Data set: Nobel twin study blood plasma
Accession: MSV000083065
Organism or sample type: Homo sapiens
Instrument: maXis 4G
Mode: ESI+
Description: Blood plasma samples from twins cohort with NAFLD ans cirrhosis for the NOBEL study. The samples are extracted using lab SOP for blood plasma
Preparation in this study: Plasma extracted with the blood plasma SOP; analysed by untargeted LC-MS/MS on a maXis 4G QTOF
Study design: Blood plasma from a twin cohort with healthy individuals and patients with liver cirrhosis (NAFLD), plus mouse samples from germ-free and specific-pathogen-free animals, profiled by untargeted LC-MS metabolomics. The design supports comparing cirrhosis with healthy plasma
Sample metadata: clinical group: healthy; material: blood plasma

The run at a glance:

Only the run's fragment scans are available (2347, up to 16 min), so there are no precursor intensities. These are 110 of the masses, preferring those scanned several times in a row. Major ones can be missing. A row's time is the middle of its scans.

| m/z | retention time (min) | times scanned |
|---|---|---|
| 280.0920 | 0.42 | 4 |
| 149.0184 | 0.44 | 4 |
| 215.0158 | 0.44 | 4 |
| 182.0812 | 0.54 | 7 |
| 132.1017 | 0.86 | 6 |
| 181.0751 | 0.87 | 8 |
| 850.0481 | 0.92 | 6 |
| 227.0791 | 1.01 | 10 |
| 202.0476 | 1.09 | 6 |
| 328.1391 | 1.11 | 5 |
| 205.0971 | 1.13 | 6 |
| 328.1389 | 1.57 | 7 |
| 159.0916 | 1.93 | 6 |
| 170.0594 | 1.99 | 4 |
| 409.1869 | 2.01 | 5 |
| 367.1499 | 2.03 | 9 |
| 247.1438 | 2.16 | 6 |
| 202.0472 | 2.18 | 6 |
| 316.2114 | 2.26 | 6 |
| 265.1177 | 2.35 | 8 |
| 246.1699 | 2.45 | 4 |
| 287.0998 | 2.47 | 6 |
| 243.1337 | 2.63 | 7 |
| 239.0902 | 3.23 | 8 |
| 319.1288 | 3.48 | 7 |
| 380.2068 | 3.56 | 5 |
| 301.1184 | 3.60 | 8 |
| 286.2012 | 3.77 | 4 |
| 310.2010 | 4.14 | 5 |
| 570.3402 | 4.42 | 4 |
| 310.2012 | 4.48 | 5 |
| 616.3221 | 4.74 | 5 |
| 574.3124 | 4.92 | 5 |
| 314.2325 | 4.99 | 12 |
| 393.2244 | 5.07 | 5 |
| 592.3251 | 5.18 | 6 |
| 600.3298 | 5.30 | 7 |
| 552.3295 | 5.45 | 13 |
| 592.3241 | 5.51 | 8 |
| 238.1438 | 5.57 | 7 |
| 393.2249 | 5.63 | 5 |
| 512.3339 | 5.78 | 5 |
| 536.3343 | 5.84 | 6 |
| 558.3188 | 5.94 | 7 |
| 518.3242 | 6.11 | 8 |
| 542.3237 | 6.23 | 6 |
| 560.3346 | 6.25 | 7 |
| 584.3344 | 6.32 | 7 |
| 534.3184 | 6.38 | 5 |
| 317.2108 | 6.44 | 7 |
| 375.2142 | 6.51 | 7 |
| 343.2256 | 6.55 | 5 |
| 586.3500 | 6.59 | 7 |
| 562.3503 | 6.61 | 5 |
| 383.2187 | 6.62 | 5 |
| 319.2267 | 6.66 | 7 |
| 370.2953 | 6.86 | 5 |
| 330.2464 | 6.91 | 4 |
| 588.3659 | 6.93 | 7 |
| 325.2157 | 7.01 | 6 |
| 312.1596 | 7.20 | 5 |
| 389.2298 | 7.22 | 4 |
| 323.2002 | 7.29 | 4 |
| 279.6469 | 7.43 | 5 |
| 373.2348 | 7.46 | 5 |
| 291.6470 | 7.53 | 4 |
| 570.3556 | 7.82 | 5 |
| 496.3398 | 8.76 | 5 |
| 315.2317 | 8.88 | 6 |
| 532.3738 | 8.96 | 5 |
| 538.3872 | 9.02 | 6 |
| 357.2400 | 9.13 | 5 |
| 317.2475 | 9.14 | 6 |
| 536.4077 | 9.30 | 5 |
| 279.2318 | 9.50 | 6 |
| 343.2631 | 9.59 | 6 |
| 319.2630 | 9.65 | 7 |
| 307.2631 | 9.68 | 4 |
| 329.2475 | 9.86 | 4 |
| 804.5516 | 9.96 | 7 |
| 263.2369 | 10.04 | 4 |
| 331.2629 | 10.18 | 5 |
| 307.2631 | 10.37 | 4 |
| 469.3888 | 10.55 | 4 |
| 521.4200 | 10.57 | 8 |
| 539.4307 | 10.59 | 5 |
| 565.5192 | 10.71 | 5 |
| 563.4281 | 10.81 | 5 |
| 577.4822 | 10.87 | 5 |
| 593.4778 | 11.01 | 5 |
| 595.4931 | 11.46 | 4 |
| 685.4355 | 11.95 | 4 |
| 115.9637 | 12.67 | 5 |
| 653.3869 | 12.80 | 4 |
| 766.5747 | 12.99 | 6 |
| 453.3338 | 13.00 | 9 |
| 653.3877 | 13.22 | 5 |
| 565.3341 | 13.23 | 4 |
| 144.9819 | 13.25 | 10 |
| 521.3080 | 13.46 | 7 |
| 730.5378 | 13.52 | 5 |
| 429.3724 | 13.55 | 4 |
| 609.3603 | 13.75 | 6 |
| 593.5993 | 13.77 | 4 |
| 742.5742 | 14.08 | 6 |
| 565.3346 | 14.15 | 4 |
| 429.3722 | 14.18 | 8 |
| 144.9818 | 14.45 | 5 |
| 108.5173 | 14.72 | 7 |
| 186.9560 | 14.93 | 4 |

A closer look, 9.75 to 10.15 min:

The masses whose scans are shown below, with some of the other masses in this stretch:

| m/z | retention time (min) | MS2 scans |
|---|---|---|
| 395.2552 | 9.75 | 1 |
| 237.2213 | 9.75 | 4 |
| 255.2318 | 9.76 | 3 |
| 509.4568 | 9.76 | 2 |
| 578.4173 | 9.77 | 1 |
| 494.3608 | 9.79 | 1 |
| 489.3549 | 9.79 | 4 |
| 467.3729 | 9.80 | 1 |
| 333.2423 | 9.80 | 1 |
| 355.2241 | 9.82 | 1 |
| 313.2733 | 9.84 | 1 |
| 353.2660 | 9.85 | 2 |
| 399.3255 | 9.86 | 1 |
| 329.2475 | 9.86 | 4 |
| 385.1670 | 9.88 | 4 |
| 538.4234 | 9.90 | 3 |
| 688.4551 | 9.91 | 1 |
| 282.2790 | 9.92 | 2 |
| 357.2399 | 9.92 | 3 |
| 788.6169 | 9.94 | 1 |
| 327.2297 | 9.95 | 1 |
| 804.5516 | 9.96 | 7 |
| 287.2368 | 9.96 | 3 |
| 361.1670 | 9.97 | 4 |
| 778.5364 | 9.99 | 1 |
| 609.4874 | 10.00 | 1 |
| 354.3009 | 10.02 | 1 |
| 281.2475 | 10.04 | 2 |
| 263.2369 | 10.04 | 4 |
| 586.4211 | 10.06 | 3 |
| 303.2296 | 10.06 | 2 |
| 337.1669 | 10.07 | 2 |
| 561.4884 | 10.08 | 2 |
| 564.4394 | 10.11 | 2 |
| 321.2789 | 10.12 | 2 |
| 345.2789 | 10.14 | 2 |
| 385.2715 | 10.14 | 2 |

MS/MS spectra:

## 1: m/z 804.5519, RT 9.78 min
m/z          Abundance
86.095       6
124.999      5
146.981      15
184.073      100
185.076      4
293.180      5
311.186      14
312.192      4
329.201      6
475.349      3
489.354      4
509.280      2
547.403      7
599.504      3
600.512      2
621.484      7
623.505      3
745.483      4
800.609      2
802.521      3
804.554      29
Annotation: Lipid PC 38:7 (C46H78NO8P, [M+H]+); chains and positions are not fixed. Estimated probability 0.92.
Peak formulas, by exact mass:
  124.999: C2H6O4P+
  184.073: C5H15NO4P+
  311.186: C20H25NO2+•
  804.554: C46H79NO8P+ precursor

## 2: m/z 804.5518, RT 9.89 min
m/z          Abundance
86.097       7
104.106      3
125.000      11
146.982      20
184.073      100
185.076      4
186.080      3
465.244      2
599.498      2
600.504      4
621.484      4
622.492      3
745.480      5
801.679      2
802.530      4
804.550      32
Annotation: Lipid PC 38:7 (C46H78NO8P, [M+H]+); chains and positions are not fixed. Estimated probability 0.92.
Peak formulas, by exact mass:
  86.097: C5H12N+
  125.000: C2H6O4P+
  184.073: C5H15NO4P+
  621.484: C34H70O7P+
  745.480: C43H70O8P+
  804.550: C46H79NO8P+ precursor

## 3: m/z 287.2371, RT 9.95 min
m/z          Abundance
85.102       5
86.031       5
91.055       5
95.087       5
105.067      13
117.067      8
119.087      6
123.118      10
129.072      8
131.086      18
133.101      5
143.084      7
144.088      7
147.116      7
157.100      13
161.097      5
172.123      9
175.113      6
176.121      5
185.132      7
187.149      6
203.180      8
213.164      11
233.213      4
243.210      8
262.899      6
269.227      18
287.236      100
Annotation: The ion is C20H31O+.

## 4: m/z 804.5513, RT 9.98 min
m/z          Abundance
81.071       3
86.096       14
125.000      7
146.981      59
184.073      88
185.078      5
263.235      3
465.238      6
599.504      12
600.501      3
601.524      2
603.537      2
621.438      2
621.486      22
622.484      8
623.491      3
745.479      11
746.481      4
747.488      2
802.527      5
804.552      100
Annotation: Lipid PC 38:7 (C46H78NO8P, [M+H]+); chains and positions are not fixed. Estimated probability 0.91.
Peak formulas, by exact mass:
  86.096: C5H12N+
  125.000: C2H6O4P+
  184.073: C5H15NO4P+
  465.238: C25H38O6P+
  599.504: C39H67O4+
  621.486: C41H65O4+
  745.479: C43H70O8P+
  804.552: C46H79NO8P+ precursor

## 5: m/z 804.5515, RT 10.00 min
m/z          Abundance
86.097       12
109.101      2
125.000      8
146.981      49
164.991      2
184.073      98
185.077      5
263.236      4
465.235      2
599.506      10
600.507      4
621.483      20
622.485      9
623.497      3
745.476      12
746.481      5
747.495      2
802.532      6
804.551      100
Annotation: The ion is C44H80NNaO8P+. Estimated probability 0.98.
Peak formulas, by exact mass:
  86.097: C5H12N+
  146.981: C2H5NaO4P+
  599.506: C42H65NO+•
  745.476: C41H71NaO8P+
  804.551: C44H80NNaO8P+ precursor

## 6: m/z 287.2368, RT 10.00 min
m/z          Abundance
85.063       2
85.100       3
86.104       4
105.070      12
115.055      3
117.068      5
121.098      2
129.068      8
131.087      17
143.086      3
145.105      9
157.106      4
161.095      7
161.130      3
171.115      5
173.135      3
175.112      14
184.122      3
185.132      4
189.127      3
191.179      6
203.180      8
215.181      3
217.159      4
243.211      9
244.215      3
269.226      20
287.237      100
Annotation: The ion is C20H31O+. Estimated probability 1.00.
Peak formulas, by exact mass:
  85.100: C6H13+
  105.070: C8H9+
  115.055: C9H7+
  161.095: C11H13O+
  175.112: C12H15O+
  185.132: C14H17+
  189.127: C13H17O+
  191.179: C14H23+
  203.180: C15H23+
  217.159: C15H21O+
  243.211: C18H27+
  269.226: C20H29+
  287.237: C20H31O+ precursor

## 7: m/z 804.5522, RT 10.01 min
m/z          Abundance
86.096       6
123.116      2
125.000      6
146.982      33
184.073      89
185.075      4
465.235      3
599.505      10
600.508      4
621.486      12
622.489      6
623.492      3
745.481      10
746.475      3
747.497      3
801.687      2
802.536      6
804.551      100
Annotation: Lipid PC 38:7 (C46H78NO8P, [M+H]+); chains and positions are not fixed. Estimated probability 0.93.
Peak formulas, by exact mass:
  86.096: C5H12N+
  125.000: C2H6O4P+
  184.073: C5H15NO4P+
  599.505: C42H65NO+•
  621.486: C41H65O4+
  745.481: C43H70O8P+
  804.551: C46H79NO8P+ precursor

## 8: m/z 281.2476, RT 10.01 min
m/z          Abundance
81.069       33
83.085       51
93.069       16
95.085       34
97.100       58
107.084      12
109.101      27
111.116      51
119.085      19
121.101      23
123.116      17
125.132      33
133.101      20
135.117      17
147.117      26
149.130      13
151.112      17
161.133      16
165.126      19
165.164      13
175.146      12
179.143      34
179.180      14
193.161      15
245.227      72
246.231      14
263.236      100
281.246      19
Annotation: Likely formula C18H32O2 ([M+H]+, ion C18H33O2+). Estimated probability 0.83. Likely class: Fatty Acyls.
Peak formulas, by exact mass:
  81.069: C6H9+
  83.085: C6H11+
  93.069: C7H9+
  95.085: C7H11+
  97.100: C7H13+
  109.101: C8H13+
  111.116: C8H15+
  119.085: C9H11+
  121.101: C9H13+
  123.116: C9H15+
  125.132: C9H17+
  133.101: C10H13+
  135.117: C10H15+
  147.117: C11H15+
  151.112: C10H15O+
  165.126: C11H17O+
  165.164: C12H21+
  179.143: C12H19O+
  179.180: C13H23+
  263.236: C18H31O+
  281.246: C18H33O2+ precursor

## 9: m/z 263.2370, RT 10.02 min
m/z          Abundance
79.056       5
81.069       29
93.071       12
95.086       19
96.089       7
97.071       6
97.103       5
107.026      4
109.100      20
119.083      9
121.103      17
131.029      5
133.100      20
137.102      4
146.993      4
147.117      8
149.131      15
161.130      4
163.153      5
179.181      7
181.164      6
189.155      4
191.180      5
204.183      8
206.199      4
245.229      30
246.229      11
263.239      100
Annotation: Elutes with scan 8, and together they fit one molecule, C18H32O2, as [M+H]+ there and [M+H-H2O]+ here. Without that clue: Low-mass fragments fit 81.069 C6H9+.

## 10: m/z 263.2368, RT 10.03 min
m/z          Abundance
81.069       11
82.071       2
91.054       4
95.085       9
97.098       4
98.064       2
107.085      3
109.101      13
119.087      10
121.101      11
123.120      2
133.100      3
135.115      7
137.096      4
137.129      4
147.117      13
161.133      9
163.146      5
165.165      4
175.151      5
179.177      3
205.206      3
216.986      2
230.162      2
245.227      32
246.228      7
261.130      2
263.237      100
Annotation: Comes out with scan 8, and together they fit one molecule, C18H32O2, as [M+H]+ there and [M+H-H2O]+ here. The ion is then C18H31O+.
Peak formulas, by exact mass:
  91.054: C7H7+
  95.085: C7H11+
  107.085: C8H11+
  109.101: C8H13+
  121.101: C9H13+
  137.096: C9H13O+
  147.117: C11H15+
  245.227: C18H29+
  263.237: C18H31O+ precursor

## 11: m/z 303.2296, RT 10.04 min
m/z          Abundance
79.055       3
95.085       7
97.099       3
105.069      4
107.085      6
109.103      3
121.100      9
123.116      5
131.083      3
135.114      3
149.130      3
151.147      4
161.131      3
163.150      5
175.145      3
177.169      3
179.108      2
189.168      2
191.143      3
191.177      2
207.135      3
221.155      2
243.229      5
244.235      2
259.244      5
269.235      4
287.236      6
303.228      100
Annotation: Comes out with scan 8, and the two masses fit one molecule, C18H32O2, as [M+H]+ there and [M+Na]+ here. That would make the ion C18H32NaO2+.
Peak formulas, by exact mass:
  79.055: C6H7+
  95.085: C7H11+
  105.069: C8H9+
  107.085: C8H11+
  121.100: C9H13+
  123.116: C9H15+
  151.147: C11H19+
  191.143: C13H19O+
  207.135: C11H20NaO2+
  303.228: C18H32NaO2+ precursor

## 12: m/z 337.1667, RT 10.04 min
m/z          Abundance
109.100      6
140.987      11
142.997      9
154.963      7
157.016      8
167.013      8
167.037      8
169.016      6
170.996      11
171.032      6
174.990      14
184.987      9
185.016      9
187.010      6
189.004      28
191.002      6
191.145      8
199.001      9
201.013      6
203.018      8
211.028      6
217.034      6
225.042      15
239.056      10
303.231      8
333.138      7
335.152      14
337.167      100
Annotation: Likely metal adduct ion. This scan alone may not settle the call. Estimated probability 0.86.

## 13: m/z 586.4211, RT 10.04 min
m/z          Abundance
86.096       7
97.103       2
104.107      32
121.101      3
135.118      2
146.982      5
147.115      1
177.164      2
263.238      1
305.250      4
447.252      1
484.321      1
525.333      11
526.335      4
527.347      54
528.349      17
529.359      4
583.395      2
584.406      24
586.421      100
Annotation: Likely the lipid LPC O-22:1 (C30H62NO6P, [M+Na]+). Estimated probability 0.75.
Peak formulas, by exact mass:
  86.096: C5H12N+
  104.107: C5H14NO+
  121.101: C9H13+
  146.982: C2H5NaO4P+
  527.347: C27H53NaO6P+
  586.421: C30H62NNaO6P+ precursor

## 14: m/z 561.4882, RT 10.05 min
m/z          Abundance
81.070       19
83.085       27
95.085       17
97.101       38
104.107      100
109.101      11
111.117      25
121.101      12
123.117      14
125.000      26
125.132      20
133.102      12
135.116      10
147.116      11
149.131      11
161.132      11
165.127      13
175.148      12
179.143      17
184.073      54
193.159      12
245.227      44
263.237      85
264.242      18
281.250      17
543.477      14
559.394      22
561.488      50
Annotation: Comes out with scan 8, and the two masses fit one molecule, C18H32O2, as [M+H]+ there and [2M+H]+ here. Without that clue: Precursor loses H2O to 543.477. Low-mass fragments fit 165.127 C11H17O+, 161.132 C12H17+, 147.116 C11H15+, 135.116 C10H15+, 125.132 C9H17+, 123.117 C9H15+, 121.101 C9H13+, 111.117 C8H15+, 109.101 C8H13+, 104.107 C5H14NO+, 97.101 C7H13+, 95.085 C7H11+, 83.085 C6H11+, 81.070 C6H9+. Possible markers: 104.107 (choline).

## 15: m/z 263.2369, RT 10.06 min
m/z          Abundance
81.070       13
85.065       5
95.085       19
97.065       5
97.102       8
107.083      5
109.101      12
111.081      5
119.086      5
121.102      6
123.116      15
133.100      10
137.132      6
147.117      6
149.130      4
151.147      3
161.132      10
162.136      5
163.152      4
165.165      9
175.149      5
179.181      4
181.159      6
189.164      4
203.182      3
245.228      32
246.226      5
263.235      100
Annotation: Elutes with scan 8, and the two masses fit one molecule, C18H32O2, as [M+H]+ there and [M+H-H2O]+ here. The ion is then C18H31O+.
Peak formulas, by exact mass:
  81.070: C6H9+
  85.065: C5H9O+
  95.085: C7H11+
  97.065: C6H9O+
  97.102: C7H13+
  109.101: C8H13+
  119.086: C9H11+
  123.116: C9H15+
  137.132: C10H17+
  147.117: C11H15+
  151.147: C11H19+
  161.132: C12H17+
  175.149: C13H19+
  181.159: C12H21O+
  189.164: C14H21+
  263.235: C18H31O+ precursor

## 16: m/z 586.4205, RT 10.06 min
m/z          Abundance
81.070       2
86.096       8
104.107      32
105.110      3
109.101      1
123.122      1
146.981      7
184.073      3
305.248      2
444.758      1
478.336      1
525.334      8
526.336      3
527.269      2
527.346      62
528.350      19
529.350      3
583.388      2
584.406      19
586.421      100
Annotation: Likely the lipid LPC O-22:1 (C30H62NO6P, [M+Na]+). Estimated probability 0.75.
Peak formulas, by exact mass:
  86.096: C5H12N+
  104.107: C5H14NO+
  146.981: C2H5NaO4P+
  527.346: C27H53NaO6P+
  586.421: C30H62NNaO6P+ precursor

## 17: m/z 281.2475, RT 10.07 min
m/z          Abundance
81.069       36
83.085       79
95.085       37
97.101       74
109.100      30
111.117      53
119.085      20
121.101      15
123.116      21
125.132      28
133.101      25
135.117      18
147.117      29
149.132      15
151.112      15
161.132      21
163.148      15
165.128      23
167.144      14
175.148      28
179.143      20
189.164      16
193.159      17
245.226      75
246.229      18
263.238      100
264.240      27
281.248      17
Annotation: Likely formula C18H32O2 ([M+H]+, ion C18H33O2+). Estimated probability 0.84. Likely class: Fatty Acyls.
Peak formulas, by exact mass:
  81.069: C6H9+
  83.085: C6H11+
  95.085: C7H11+
  97.101: C7H13+
  109.100: C8H13+
  111.117: C8H15+
  119.085: C9H11+
  121.101: C9H13+
  123.116: C9H15+
  125.132: C9H17+
  133.101: C10H13+
  135.117: C10H15+
  147.117: C11H15+
  149.132: C11H17+
  151.112: C10H15O+
  163.148: C12H19+
  165.128: C11H17O+
  179.143: C12H19O+
  193.159: C13H21O+
  245.226: C18H29+
  281.248: C18H33O2+ precursor

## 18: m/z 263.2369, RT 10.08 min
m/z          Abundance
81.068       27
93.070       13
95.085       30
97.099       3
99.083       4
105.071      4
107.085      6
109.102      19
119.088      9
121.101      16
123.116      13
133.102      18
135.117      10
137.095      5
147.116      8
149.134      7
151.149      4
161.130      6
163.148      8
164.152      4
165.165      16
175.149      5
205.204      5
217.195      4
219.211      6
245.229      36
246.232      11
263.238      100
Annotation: Comes out with scan 8, and the two masses fit one molecule, C18H32O2, as [M+H]+ there and [M+H-H2O]+ here. Without that clue: Precursor loses C2H6O to 217.195. Low-mass fragments fit 163.148 C12H19+, 147.116 C11H15+, 135.117 C10H15+, 123.116 C9H15+, 121.101 C9H13+, 95.085 C7H11+, 93.070 C7H9+.

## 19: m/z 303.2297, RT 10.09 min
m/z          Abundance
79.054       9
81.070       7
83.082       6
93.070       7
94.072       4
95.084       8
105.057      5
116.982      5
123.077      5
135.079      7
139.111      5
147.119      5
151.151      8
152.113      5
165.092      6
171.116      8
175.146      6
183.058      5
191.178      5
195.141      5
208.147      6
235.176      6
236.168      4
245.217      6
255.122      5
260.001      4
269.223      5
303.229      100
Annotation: Appears at about the same time as scan 8, and the two masses fit one molecule, C18H32O2, as [M+H]+ there and [M+Na]+ here. The ion is then C18H32NaO2+.

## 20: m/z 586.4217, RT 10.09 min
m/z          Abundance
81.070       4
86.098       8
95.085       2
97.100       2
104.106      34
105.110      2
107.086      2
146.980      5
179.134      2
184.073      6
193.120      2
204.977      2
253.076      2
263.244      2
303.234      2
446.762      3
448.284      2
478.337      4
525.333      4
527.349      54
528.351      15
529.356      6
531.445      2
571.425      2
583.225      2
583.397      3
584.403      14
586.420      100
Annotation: The ion is C30H62NNaO6P+.

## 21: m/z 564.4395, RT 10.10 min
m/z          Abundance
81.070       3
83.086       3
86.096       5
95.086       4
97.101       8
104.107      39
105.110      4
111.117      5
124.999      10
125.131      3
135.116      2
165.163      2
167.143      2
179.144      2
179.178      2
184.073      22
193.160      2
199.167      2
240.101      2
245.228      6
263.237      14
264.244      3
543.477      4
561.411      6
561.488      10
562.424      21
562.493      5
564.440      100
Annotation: Appears at about the same time as scan 13, and the two masses fit one molecule, C30H62NO6P, as [M+Na]+ there and [M+H]+ here. Likely the lipid LPC O-22:1 (C30H62NO6P, [M+H]+). Estimated probability 0.85.
Peak formulas, by exact mass:
  81.070: C6H9+
  83.086: C6H11+
  86.096: C5H12N+
  95.086: C7H11+
  97.101: C7H13+
  104.107: C5H14NO+
  111.117: C8H15+
  124.999: C2H6O4P+
  125.131: C9H17+
  135.116: C10H15+
  165.163: C12H21+
  167.143: C11H19O+
  184.073: C5H15NO4P+
  263.237: C18H31O+
  564.440: C30H63NO6P+ precursor

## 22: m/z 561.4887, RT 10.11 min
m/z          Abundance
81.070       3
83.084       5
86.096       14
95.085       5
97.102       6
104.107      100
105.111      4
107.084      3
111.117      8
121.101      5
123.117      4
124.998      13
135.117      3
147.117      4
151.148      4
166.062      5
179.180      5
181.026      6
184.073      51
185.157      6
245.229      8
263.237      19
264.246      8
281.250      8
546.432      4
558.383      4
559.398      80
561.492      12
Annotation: Appears at about the same time as scan 8, and together they fit one molecule, C18H32O2, as [M+H]+ there and [2M+H]+ here. From this scan alone: Low-mass fragments fit 121.101 C9H13+, 111.117 C8H15+, 104.107 C5H14NO+, 86.096 C5H12N+. Possible markers: 104.107 (choline).

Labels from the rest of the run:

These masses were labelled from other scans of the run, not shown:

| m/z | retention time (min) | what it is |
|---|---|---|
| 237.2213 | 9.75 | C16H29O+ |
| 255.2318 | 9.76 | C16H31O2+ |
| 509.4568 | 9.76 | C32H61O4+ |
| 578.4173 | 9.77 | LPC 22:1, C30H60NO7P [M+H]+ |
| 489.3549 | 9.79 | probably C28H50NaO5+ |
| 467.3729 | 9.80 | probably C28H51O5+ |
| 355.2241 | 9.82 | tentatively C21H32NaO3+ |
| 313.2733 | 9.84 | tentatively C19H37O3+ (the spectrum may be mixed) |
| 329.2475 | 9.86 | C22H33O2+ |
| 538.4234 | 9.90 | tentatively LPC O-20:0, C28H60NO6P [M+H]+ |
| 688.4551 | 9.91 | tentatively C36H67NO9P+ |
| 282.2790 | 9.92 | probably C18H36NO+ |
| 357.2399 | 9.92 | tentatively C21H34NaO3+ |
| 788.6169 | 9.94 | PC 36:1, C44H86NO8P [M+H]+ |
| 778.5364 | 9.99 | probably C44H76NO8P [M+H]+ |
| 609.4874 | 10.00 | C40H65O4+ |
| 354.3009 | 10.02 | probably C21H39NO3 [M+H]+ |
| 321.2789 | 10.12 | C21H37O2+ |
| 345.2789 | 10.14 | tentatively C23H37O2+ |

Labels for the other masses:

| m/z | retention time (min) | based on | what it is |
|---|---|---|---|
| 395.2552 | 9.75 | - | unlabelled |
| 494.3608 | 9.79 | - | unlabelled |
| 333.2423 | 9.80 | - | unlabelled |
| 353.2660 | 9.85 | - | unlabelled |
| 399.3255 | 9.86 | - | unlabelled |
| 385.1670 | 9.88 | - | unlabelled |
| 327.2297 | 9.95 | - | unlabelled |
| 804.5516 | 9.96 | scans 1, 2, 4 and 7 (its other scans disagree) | PC 38:7, C46H78NO8P [M+H]+ |
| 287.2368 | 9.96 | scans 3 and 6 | probably C20H31O+ |
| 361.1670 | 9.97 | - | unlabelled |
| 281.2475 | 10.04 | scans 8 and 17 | probably C18H32O2 [M+H]+ |
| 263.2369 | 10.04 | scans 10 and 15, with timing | probably [M+H-H2O]+ of the molecule that gives 281.2475 (C18H32O2) |
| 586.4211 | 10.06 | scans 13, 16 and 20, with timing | probably [M+Na]+ of the molecule that gives 564.4394 (likely LPC O-22:1) |
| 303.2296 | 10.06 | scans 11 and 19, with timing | probably [M+Na]+ of the molecule that gives 281.2475 (C18H32O2) |
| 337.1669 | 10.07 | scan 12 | probably a metal adduct ion |
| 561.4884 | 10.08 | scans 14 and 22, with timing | probably [2M+H]+ of the molecule that gives 281.2475 (C18H32O2) |
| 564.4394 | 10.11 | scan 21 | likely LPC O-22:1, C30H62NO6P [M+H]+ |
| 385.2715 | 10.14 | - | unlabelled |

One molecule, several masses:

- At 10.04 min, 4 masses probably come from one molecule, C18H32O2: 281.2475 [M+H]+, 303.2296 [M+Na]+, 263.2369 [M+H-H2O]+ and 561.4884 [2M+H]+.
- At 10.11 min, 2 masses probably come from one molecule, likely LPC O-22:1 (C30H62NO6P): 564.4394 [M+H]+ and 586.4211 [M+Na]+.